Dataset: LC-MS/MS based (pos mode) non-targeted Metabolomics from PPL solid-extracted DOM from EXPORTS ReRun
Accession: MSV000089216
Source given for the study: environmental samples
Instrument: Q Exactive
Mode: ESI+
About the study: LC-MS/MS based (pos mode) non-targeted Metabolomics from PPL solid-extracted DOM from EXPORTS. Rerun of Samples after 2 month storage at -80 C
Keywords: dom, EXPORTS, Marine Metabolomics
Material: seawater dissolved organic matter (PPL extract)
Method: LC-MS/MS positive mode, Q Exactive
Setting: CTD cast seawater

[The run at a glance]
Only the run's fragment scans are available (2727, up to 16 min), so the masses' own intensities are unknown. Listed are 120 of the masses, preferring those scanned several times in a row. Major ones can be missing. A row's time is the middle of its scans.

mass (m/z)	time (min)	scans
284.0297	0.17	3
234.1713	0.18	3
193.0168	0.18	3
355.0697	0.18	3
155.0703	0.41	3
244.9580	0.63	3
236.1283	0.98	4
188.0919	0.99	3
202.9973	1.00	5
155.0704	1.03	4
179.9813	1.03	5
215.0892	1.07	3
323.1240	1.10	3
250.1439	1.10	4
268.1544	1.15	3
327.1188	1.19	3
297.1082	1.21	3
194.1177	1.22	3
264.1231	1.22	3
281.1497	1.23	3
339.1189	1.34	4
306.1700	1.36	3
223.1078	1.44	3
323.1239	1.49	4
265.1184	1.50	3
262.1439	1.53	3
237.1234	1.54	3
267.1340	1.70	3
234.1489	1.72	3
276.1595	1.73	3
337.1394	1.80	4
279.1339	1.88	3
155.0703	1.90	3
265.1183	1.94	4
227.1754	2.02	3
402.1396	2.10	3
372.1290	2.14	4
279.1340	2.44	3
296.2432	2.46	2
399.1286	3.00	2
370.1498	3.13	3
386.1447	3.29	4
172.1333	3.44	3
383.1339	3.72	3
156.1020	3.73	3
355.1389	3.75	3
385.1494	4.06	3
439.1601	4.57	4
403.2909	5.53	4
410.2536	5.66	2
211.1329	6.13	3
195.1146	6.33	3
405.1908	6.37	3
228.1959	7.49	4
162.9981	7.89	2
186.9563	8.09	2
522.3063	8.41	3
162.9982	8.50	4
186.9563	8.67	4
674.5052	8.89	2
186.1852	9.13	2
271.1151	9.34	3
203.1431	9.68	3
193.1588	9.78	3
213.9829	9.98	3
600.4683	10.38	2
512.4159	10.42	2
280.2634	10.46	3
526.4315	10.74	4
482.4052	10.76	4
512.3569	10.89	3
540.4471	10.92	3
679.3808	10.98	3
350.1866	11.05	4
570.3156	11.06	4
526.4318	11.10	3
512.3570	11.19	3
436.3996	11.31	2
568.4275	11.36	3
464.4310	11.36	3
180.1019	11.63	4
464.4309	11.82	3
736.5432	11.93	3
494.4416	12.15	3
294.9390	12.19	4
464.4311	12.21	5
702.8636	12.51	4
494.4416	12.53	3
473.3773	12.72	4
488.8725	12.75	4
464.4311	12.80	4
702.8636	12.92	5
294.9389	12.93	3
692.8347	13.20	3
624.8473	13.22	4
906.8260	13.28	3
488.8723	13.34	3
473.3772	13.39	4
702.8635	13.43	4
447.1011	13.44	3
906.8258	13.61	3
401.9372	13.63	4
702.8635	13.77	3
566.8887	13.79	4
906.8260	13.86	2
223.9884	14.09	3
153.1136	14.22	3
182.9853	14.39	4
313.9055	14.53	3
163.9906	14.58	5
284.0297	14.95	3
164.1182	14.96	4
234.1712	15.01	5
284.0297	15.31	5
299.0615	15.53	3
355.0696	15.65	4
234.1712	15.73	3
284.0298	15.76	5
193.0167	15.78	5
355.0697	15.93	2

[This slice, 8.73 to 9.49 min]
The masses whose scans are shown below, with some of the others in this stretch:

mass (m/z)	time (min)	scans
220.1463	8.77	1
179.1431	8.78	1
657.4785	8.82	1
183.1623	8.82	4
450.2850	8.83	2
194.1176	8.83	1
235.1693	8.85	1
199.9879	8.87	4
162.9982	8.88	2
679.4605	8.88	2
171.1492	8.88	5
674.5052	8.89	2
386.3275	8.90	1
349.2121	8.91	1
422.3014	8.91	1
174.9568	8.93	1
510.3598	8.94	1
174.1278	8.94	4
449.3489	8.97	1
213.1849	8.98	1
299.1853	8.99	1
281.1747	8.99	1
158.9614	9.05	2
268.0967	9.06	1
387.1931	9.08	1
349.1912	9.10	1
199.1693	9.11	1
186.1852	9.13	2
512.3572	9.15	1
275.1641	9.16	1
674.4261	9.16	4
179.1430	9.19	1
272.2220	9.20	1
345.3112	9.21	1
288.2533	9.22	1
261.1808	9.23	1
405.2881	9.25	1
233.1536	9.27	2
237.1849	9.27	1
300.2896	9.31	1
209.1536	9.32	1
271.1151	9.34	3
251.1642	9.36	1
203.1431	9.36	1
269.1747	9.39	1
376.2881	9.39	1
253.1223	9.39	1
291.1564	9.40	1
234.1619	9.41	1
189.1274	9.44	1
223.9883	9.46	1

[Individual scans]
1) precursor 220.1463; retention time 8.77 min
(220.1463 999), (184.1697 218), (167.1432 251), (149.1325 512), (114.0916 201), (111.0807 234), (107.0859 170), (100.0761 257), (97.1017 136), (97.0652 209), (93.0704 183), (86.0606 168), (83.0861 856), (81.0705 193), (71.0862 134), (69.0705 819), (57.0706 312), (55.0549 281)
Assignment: Neutral losses: HCl to 184.1697. Fragments with one fitting formula: 167.1432 C11H19O+, 149.1325 C11H17+, 114.0916 C6H12NO+, 111.0807 C7H11O+, 107.0859 C8H11+, 100.0761 C5H10NO+, 97.1017 C7H13+, 97.0652 C6H9O+, 93.0704 C7H9+, 86.0606 C4H8NO+, 83.0861 C6H11+, 81.0705 C6H9+, 71.0862 C5H11+, 69.0705 C5H9+.

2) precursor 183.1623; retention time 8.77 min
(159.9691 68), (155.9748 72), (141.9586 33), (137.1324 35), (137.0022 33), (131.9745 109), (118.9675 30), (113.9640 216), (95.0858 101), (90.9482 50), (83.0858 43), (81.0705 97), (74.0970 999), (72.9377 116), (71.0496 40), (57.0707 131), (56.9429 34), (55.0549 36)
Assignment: Fragments with one fitting formula: 74.0970 C4H12N+.

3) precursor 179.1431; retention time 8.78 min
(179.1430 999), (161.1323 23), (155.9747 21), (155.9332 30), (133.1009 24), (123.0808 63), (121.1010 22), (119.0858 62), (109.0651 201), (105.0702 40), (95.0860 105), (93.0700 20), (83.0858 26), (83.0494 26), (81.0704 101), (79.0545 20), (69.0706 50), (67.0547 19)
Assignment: C12H19O+; most likely C12H18O as [M+H]+. No structure assigned. Confidence 0.84.
Peak formulas, by exact mass: 67.0547: C5H7+; 69.0706: C5H9+; 79.0545: C6H7+; 81.0704: C6H9+ loss of C6H10O; 83.0494: C5H7O+ loss of C7H12; 83.0858: C6H11+ loss of C6H8O; 93.0700: C7H9+ loss of C5H10O; 95.0860: C7H11+ loss of C5H8O; 105.0702: C8H9+ loss of C4H10O; 109.0651: C7H9O+ loss of C5H10; 119.0858: C9H11+ loss of C3H8O; 121.1010: C9H13+ loss of C3H6O; 123.0808: C8H11O+ loss of C4H8; 133.1009: C10H13+ loss of C2H6O; 161.1323: C12H17+ loss of H2O; 179.1430: precursor

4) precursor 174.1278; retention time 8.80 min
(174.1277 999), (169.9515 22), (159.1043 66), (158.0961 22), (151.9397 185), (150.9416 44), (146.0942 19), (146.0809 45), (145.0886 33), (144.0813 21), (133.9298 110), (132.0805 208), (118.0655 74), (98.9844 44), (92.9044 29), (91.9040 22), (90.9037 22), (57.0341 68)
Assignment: Likely 2,2,4-Trimethyl-1,2-dihydroquinoline, CC1=CC(C)(C)Nc2ccccc21 (C12H15N, [M+H]+).

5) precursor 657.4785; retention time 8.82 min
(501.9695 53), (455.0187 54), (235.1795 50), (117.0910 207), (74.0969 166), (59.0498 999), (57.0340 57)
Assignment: PPG (11), CC(O)COC(C)COC(C)COC(C)COC(C)COC(C)COC(C)COC(C)COC(C)COC(C)COC(C)CO; C33H68O12, [M+H]+. No standard was run. Confidence 0.96. Likely class: Organooxygen compounds.
Ranked candidates for C33H68O12 [M+H]+: PPG (11), CC(O)COC(C)COC(C)COC(C)COC(C)COC(C)COC(C)COC(C)COC(C)COC(C)COC(C)CO: 96%; not listed: 4%
Peak formulas, by exact mass: 57.0340: C3H5O+; 59.0498: C3H7O+; 117.0910: C6H13O2+

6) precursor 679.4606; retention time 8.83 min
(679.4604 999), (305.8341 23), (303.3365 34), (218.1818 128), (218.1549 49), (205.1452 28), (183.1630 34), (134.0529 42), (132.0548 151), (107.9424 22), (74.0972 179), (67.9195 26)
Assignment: Comes out with scan 5, and the two masses fit one molecule, C33H68O12, as [M+H]+ there and [M+Na]+ here. The ion is then C33H68NaO12+.

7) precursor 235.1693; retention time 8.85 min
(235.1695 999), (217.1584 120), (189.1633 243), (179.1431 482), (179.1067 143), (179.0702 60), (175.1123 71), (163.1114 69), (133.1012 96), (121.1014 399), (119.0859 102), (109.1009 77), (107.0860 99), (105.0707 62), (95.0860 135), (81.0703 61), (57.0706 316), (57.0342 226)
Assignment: C15H23O2+; most likely C15H22O2 as [M+H]+. No structure assigned. Confidence 0.87.
Peak formulas, by exact mass: 57.0342: C3H5O+; 57.0706: C4H9+; 81.0703: C6H9+; 95.0860: C7H11+; 105.0707: C8H9+; 107.0860: C8H11+; 109.1009: C8H13+; 119.0859: C9H11+; 121.1014: C9H13+; 133.1012: C10H13+; 163.1114: C11H15O+ loss of C4H8O; 175.1123: C12H15O+ loss of C3H8O; 179.1067: C11H15O2+ loss of C4H8; 179.1431: C12H19O+ loss of C3H4O; 217.1584: C15H21O+ loss of H2O; 235.1695: precursor

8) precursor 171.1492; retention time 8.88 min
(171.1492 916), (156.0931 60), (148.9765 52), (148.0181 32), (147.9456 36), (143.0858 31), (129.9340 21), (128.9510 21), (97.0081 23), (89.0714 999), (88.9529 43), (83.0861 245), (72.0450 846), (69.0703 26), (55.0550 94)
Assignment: [M+H]+ of C9H18N2O; best candidate, uncertain: 3-Cyclohexyl-1,1-dimethylurea, CN(C)C(=O)NC1CCCCC1. Confidence 0.50.
Ranked candidates for C9H18N2O [M+H]+: 3-Cyclohexyl-1,1-dimethylurea, CN(C)C(=O)NC1CCCCC1: 50%; not listed: 50%
Peak formulas, by exact mass: 55.0550: C4H7+; 72.0450: C3H6NO+ loss of C6H13N; 83.0861: C6H11+ loss of C3H8N2O; 89.0714: C3H9N2O+ loss of C6H10; 171.1492: precursor

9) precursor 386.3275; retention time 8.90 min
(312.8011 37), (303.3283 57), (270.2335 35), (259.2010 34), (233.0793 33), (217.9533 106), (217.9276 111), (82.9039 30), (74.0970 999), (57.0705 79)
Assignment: Fragments with one fitting formula: 74.0970 C4H12N+, 57.0705 C4H9+. Formula candidates: C22H44NO4+ 0.42.

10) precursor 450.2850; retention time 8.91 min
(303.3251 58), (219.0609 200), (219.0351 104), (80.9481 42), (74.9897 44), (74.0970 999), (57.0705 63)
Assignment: Ion formula probably C25H40NO6+. A better scan would help confirm this. Confidence 0.70.
Peak formulas, by exact mass: 57.0705: C4H9+; 74.0970: C4H12N+

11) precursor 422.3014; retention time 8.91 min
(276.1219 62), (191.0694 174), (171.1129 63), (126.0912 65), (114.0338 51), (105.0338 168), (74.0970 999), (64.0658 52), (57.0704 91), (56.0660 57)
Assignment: Formula candidates: C23H40N3O4+ 0.89. The first would be C23H39N3O4 as [M+H]+. If C23H40N3O4+: peaks explained: 171.1129 C8H15N2O2+, 126.0912 C7H12NO+, 105.0338 C7H5O+, 74.0970 C4H12N+, 57.0704 C4H9+.

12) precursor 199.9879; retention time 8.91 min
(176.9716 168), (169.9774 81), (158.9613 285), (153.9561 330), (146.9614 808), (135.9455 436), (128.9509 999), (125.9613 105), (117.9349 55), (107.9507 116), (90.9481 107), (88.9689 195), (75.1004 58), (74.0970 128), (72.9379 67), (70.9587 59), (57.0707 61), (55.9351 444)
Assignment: Reads as inorganic or metal-containing ion. Confidence 0.80.

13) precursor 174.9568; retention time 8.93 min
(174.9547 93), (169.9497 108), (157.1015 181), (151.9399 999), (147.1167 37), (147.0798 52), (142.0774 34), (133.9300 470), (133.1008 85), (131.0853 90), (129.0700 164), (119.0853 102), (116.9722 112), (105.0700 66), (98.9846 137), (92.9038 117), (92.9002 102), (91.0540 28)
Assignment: Reads as inorganic or metal-containing ion. Confidence 0.80.

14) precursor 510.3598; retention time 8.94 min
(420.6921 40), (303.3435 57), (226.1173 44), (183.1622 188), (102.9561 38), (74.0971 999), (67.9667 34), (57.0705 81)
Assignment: Fragments with one fitting formula: 74.0971 C4H12N+, 57.0705 C4H9+.

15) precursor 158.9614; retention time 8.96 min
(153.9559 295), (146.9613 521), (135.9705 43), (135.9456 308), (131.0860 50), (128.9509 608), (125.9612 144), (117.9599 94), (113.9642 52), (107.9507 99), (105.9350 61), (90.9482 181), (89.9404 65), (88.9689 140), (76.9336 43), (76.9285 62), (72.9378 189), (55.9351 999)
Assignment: Reads as salt cluster ion. Confidence 0.80.

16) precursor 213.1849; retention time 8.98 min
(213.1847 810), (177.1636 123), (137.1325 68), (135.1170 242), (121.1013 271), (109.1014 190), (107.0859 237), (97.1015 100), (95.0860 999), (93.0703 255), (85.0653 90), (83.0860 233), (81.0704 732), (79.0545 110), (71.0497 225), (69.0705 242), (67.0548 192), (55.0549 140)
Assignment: C13H25O2+; most likely C13H24O2 as [M+H]+. No structure assigned. Confidence 0.91.
Peak formulas, by exact mass: 55.0549: C4H7+; 67.0548: C5H7+; 69.0705: C5H9+; 71.0497: C4H7O+; 79.0545: C6H7+; 81.0704: C6H9+; 83.0860: C6H11+; 85.0653: C5H9O+; 93.0703: C7H9+; 95.0860: C7H11+; 97.1015: C7H13+; 107.0859: C8H11+; 109.1014: C8H13+; 135.1170: C10H15+; 137.1325: C10H17+ loss of C3H8O2; 177.1636: C13H21+ loss of 2 H2O; 213.1847: precursor

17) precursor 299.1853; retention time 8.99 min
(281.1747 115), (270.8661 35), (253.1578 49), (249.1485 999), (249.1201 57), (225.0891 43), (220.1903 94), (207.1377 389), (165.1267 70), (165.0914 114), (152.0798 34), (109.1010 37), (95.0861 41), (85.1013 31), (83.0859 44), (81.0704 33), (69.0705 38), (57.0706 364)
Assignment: C16H27O5+; most likely C16H26O5 as [M+H]+. No structure assigned. Confidence 0.94.
Peak formulas, by exact mass: 57.0706: C4H9+; 83.0859: C6H11+; 95.0861: C7H11+; 165.0914: C10H13O2+; 207.1377: C13H19O2+ loss of C3H8O3; 249.1485: C15H21O3+; 281.1747: C16H25O4+ loss of H2O

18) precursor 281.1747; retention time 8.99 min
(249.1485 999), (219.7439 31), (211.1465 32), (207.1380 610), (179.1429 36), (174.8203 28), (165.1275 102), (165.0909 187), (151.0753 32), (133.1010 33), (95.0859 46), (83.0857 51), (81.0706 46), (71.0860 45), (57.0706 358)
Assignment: Elutes with scan 17, and together they fit one molecule, C16H26O5, as [M+H]+ there and [M+H-H2O]+ here. That would make the ion C16H25O4+.
Peak formulas, by exact mass: 57.0706: C4H9+; 71.0860: C5H11+; 81.0706: C6H9+; 83.0857: C6H11+; 95.0859: C7H11+; 165.0909: C10H13O2+; 165.1275: C11H17O+; 207.1380: C13H19O2+ loss of C3H6O2; 249.1485: C15H21O3+ loss of CH4O

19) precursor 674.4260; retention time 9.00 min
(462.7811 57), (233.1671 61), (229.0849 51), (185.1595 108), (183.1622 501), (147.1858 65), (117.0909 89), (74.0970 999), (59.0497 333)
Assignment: Fragments with one fitting formula: 117.0909 C6H13O2+, 74.0970 C4H12N+, 59.0497 C3H7O+.

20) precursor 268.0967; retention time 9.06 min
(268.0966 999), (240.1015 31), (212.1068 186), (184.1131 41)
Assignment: The ion is C16H14NO3+. Confidence 1.00. Likely class: Coumarins and derivatives.
Peak formulas, by exact mass: 184.1131: C13H14N+ loss of C3O3; 212.1068: C14H14NO+ loss of C2O2; 268.0966: precursor

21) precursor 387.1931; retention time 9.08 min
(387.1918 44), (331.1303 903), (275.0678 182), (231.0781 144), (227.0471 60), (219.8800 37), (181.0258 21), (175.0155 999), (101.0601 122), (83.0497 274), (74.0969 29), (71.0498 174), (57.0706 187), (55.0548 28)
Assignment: Ion formula probably C21H27N2O5+. Confidence 0.75.
Peak formulas, by exact mass: 57.0706: C4H9+; 71.0498: C4H7O+; 83.0497: C5H7O+; 101.0601: C5H9O2+; 275.0678: C13H11N2O5+; 331.1303: C17H19N2O5+ loss of C4H8; 387.1918: precursor

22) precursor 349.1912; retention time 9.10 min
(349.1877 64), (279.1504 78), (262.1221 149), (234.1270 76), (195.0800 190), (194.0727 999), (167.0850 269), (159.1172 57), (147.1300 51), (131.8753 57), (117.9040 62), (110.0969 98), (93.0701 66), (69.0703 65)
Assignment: The ion is C22H25N2O2+. Confidence 0.98.
Peak formulas, by exact mass: 69.0703: C5H9+; 93.0701: C7H9+; 110.0969: C7H12N+; 159.1172: C12H15+; 194.0727: C14H10O+•; 195.0800: C14H11O+; 279.1504: C18H19N2O+ loss of C4H6O

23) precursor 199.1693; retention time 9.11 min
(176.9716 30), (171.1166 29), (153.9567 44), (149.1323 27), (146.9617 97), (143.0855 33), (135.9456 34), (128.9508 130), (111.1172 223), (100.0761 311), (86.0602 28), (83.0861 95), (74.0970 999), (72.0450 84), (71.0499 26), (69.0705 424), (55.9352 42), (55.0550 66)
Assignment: The ion is C12H23O2+. Some main peaks are unassigned, so the spectrum may be mixed.

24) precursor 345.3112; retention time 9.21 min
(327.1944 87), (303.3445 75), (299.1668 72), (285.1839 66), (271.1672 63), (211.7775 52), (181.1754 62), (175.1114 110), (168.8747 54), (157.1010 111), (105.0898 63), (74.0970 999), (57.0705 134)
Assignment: The ion is C19H41N2O3+. This ion alone may not settle the call. Confidence 0.93.
Peak formulas, by exact mass: 57.0705: C4H9+; 74.0970: C4H12N+; 157.1010: C12H13+; 175.1114: C12H15O+

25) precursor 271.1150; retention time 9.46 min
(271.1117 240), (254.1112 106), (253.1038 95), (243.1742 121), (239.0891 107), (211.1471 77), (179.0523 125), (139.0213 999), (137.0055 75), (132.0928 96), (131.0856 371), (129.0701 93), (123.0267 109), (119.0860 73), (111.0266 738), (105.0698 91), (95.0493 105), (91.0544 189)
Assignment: C17H19OS+; most likely C17H18OS as [M+H]+. No structure assigned. Confidence 0.75.
Peak formulas, by exact mass: 91.0544: C7H7+; 95.0493: C6H7O+; 105.0698: C8H9+; 111.0266: C6H7S+; 119.0860: C9H11+; 123.0267: C7H7S+; 129.0701: C10H9+; 131.0856: C10H11+; 137.0055: C7H5OS+; 139.0213: C7H7OS+; 179.0523: C10H11OS+ loss of C7H8; 239.0891: C16H15S+ loss of CH4O

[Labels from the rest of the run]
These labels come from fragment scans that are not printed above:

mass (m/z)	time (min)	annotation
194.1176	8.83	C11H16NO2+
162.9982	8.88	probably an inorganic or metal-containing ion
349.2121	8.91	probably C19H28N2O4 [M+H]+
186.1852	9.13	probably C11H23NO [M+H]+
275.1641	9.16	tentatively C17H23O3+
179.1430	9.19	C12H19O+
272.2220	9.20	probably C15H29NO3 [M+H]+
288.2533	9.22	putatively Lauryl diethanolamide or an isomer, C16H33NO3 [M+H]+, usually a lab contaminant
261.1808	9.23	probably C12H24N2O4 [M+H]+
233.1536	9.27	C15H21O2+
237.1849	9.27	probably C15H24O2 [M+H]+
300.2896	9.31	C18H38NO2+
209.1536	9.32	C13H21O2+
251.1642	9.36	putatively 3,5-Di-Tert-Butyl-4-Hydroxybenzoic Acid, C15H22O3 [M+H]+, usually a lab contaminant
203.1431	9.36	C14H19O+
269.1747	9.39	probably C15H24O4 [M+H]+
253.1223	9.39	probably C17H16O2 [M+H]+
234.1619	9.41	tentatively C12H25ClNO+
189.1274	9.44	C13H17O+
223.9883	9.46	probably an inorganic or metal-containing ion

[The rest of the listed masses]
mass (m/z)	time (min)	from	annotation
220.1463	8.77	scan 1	unknown
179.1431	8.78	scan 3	probably C12H18O [M+H]+
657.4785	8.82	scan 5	PPG (11), C33H68O12 [M+H]+, usually a lab contaminant
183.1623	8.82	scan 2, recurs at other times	unknown (perhaps background, or a peak's tail)
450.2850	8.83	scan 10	tentatively C25H40NO6+
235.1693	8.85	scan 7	probably C15H22O2 [M+H]+
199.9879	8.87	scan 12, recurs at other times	probably an inorganic or metal-containing ion (perhaps background, or a peak's tail)
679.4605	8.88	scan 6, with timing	probably [M+Na]+ of the molecule that gives 657.4785 (PPG (11)), usually a lab contaminant
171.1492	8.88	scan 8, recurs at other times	tentatively 3-Cyclohexyl-1,1-dimethylurea, C9H18N2O [M+H]+ (perhaps background, or a peak's tail)
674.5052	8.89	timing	probably [M+NH4]+ of the molecule that gives 657.4785 (PPG (11)), usually a lab contaminant
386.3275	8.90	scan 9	unknown
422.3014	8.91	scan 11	unknown
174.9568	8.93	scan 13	probably an inorganic or metal-containing ion
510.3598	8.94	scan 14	unknown
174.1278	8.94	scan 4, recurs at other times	likely 2,2,4-Trimethyl-1,2-dihydroquinoline, C12H15N [M+H]+, usually a lab contaminant (perhaps background, or a peak's tail)
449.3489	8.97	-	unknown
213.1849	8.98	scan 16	probably C13H24O2 [M+H]+
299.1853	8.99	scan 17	probably C16H26O5 [M+H]+
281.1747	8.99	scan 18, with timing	probably [M+H-H2O]+ of the molecule that gives 299.1853 (C16H26O5)
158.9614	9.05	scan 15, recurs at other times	probably a salt cluster ion (perhaps background, or a peak's tail)
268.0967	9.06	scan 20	C16H14NO3+
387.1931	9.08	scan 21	tentatively C21H27N2O5+
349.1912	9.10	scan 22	C22H25N2O2+
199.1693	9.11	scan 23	probably C12H23O2+ (the spectrum may be mixed)
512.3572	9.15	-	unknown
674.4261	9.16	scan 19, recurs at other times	unknown (perhaps background, or a peak's tail)
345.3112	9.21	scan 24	probably C19H41N2O3+
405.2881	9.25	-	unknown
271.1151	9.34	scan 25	probably C17H18OS [M+H]+
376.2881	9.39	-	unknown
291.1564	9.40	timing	probably [M+Na]+ of the molecule that gives 269.1747 (C15H24O4)

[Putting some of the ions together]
- At 8.82 min, 3 masses probably come from one molecule, PPG (11) (C33H68O12), usually a lab contaminant: 657.4785 [M+H]+, 679.4605 [M+Na]+ and 674.5052 [M+NH4]+.
- At 8.99 min, 2 masses probably come from one molecule, C16H26O5: 299.1853 [M+H]+ and 281.1747 [M+H-H2O]+.
- At 9.39 min, 2 masses probably come from one molecule, C15H24O4: 269.1747 [M+H]+ and 291.1564 [M+Na]+.